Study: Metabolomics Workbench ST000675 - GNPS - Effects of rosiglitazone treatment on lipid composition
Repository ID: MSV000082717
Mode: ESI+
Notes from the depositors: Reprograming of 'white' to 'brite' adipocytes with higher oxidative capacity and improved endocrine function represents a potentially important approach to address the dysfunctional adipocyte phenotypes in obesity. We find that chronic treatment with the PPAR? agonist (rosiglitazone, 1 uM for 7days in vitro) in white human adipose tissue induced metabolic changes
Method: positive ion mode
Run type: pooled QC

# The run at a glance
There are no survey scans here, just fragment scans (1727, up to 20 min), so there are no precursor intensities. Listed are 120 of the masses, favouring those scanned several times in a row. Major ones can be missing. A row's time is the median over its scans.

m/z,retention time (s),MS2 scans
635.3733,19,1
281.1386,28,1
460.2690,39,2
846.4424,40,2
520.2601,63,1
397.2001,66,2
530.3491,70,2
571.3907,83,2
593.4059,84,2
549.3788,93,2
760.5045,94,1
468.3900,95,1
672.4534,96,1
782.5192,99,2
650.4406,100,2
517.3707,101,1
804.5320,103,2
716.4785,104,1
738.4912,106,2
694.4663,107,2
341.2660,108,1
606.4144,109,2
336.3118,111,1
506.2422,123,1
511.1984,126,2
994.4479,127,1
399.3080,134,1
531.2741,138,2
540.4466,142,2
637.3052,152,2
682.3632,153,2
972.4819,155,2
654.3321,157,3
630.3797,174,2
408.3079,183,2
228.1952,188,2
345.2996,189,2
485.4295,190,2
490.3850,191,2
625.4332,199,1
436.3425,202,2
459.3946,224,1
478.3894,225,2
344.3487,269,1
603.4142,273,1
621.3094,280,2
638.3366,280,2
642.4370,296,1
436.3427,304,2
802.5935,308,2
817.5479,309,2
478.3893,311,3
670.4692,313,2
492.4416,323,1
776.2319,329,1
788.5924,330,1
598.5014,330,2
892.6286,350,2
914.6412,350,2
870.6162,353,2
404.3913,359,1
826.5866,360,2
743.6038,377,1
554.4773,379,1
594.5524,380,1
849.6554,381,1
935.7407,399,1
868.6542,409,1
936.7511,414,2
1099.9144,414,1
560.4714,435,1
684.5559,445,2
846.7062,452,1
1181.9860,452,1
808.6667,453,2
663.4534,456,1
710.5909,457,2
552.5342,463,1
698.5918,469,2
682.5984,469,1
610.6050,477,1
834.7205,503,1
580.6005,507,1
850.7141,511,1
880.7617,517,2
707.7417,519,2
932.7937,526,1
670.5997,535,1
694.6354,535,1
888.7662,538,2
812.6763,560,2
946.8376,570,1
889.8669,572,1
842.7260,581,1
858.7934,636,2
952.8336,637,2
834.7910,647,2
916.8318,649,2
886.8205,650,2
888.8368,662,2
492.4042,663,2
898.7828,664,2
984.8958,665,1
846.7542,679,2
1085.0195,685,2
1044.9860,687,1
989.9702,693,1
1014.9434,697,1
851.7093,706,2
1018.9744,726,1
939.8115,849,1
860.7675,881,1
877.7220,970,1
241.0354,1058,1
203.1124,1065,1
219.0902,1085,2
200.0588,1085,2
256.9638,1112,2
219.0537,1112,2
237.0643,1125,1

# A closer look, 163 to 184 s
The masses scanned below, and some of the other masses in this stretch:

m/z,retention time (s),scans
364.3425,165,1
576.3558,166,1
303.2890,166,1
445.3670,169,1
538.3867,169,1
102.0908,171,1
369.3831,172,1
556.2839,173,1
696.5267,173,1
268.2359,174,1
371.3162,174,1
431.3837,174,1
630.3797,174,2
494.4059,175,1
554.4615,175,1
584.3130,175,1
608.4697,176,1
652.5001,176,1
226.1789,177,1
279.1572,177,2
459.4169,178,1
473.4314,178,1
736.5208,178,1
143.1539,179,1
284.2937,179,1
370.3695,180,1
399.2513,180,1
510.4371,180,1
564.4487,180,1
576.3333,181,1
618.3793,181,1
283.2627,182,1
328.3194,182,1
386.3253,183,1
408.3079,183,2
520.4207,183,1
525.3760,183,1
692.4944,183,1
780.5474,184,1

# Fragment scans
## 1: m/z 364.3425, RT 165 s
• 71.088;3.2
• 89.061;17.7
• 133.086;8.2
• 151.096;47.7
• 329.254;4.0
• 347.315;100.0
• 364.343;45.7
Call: [M+NH4]+ of C20H42O4; probably 2-[2-(2-tetradecoxyethoxy)ethoxy]ethanol, CCCCCCCCCCCCCCOCCOCCOCCO or a near isomer. Class: Organooxygen compounds.
Assigned peaks:
151.096 C6H15O4+
347.315 C20H43O4+ (NH3 lost)
364.343 C20H46NO4+ (precursor)

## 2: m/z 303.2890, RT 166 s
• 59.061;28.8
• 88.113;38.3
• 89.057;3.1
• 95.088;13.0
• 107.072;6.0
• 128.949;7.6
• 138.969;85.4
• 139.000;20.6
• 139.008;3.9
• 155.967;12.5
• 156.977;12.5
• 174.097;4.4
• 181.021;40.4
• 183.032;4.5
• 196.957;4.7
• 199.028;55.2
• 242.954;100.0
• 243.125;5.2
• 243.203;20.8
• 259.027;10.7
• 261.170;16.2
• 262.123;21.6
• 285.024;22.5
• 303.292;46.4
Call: Small ions: 88.113 C5H14N+, 59.061 C2H7N2+. No confident formula. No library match.

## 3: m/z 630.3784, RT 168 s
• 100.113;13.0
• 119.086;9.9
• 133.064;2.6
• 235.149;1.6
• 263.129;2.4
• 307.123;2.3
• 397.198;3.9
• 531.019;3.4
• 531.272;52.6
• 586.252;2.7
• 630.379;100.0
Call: Small ions: 119.086 C9H11+, 100.113 C6H14N+. Formula candidates: C32H57NO9P+ 0.25. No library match.

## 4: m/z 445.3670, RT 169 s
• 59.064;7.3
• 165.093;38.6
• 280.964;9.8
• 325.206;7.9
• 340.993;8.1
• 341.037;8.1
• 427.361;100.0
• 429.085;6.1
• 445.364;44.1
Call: Best ion formula, uncertain: C29H49O3+. This spectrum alone may not be enough to confirm it.

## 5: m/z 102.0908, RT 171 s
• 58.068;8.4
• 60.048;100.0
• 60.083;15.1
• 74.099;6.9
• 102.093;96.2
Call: Best ion formula, uncertain: C5H12NO+.

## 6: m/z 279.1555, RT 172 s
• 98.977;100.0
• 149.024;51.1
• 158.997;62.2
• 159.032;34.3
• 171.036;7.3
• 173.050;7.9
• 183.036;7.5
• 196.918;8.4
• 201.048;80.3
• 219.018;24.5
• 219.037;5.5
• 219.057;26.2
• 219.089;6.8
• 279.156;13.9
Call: Likely calcium adduct ion: CaC10H27N2O4+.

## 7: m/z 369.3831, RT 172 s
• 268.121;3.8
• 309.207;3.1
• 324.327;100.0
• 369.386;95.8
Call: [M+H]+ of C23H48N2O; probably Stearamidopropyl dimethylamine, CCCCCCCCCCCCCCCCCC(=O)NCCCN(C)C or a near isomer. Class: Fatty Acyls.
Assigned peaks:
324.327 C21H42NO+ (C2H7N lost)
369.386 C23H49N2O+ (precursor)

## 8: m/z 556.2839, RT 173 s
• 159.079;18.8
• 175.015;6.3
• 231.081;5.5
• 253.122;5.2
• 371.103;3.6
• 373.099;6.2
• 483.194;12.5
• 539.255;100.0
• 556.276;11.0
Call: No confident formula. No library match.

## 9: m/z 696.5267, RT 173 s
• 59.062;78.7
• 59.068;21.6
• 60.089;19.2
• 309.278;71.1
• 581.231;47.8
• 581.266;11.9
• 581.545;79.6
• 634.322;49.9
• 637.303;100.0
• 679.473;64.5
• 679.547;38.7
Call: Ion formula C36H74NO11+; adduct and structure open. A better scan would help confirm this.

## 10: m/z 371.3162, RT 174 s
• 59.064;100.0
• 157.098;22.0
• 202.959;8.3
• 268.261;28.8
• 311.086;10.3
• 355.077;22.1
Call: Likely siloxane background ion. A better scan would help confirm this.

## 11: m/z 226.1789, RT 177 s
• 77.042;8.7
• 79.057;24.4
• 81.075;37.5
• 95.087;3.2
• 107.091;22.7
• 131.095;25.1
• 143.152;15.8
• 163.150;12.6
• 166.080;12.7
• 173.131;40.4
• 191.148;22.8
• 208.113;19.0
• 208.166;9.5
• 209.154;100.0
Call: Ion formula C13H24NO2+; adduct and structure open. A better scan would help confirm this.

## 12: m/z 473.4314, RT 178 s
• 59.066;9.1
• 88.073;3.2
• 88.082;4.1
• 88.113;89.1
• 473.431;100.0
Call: Small ions: 88.113 C5H14N+. Formula candidates: C27H57N2O4+ 0.29. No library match.

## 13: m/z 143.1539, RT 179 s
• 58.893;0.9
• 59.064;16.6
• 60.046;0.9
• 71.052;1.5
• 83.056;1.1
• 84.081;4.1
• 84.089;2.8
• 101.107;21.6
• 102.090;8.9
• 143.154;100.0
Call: Ion C8H19N2+, likely [M+H]+ of C8H18N2; structure open.

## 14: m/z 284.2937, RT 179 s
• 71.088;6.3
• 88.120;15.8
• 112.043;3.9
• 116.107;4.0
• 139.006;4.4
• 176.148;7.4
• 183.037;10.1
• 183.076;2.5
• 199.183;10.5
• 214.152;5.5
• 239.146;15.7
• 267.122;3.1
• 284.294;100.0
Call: Best ion formula, uncertain: C18H38NO+. A better scan would help confirm this.

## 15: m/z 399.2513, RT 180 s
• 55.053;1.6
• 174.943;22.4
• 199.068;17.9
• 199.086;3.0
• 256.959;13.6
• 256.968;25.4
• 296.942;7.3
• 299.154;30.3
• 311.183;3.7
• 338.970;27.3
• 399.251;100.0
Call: Best ion formula, uncertain: C18H40O7P+.

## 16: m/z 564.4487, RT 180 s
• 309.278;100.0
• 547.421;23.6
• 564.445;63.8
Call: [M+NH4]+ of C30H58O8; probably CCCCCCCCC=CCCCCCCCC(=O)OCCOCCOCCOCCOCCOCCO or a near isomer.
Assigned peaks:
309.278 C20H37O2+
547.421 C30H59O8+ (NH3 lost)
564.445 C30H62NO8+ (precursor)

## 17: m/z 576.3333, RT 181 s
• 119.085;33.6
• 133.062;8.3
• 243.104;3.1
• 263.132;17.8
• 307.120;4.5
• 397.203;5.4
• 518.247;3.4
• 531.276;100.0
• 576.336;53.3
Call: Precursor loses C2H7N to 531.276. Small ions: 119.085 C9H11+. No confident formula. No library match.

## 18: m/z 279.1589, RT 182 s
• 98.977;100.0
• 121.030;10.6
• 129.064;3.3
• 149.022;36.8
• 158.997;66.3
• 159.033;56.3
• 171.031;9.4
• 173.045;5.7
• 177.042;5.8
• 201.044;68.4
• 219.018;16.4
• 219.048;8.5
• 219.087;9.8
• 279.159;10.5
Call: Likely calcium adduct ion: CaC10H27N2O4+.

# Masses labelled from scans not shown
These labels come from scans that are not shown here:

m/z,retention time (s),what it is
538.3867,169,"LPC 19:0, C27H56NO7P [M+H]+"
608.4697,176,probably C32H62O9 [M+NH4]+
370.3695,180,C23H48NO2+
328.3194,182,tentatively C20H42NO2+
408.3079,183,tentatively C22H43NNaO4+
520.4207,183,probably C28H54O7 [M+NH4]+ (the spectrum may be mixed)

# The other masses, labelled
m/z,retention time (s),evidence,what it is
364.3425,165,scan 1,"likely 2-[2-(2-tetradecoxyethoxy)ethoxy]ethanol or an isomer, C20H42O4 [M+NH4]+, usually a lab contaminant"
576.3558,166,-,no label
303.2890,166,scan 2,no label
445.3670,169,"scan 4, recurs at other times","tentatively C29H49O3+ (perhaps background, or a peak's tail)"
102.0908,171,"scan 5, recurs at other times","tentatively C5H12NO+ (perhaps background, or a peak's tail)"
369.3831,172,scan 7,"likely Stearamidopropyl dimethylamine or an isomer, C23H48N2O [M+H]+, usually a lab contaminant"
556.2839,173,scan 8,no label
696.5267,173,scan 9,probably C36H74NO11+
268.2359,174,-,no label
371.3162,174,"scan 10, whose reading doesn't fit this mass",no label
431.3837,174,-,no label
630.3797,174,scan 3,no label
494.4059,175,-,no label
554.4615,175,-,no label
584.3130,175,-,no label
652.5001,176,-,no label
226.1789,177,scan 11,probably C13H24NO2+
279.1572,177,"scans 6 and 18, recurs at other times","probably a calcium adduct ion (perhaps background, or a peak's tail)"
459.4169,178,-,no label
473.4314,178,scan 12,no label
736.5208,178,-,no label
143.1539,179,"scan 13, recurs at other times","probably C8H18N2 [M+H]+ (perhaps background, or a peak's tail)"
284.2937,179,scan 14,tentatively C18H38NO+
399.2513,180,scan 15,tentatively C18H40O7P+
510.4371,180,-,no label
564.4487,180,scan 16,"likely CCCCCCCCC=CCCCCCCCC(=O)OCCOCCOCCOCCOCCOCCO or an isomer, C30H58O8 [M+NH4]+, usually a lab contaminant"
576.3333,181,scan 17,no label
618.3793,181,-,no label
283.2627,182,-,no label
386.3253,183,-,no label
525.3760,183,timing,probably [M+Na]+ of the molecule that gives 520.4207 (C28H54O7)
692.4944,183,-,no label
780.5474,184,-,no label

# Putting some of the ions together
- At 183 s, 2 masses probably come from one molecule, C28H54O7: 520.4207 [M+NH4]+ and 525.3760 [M+Na]+.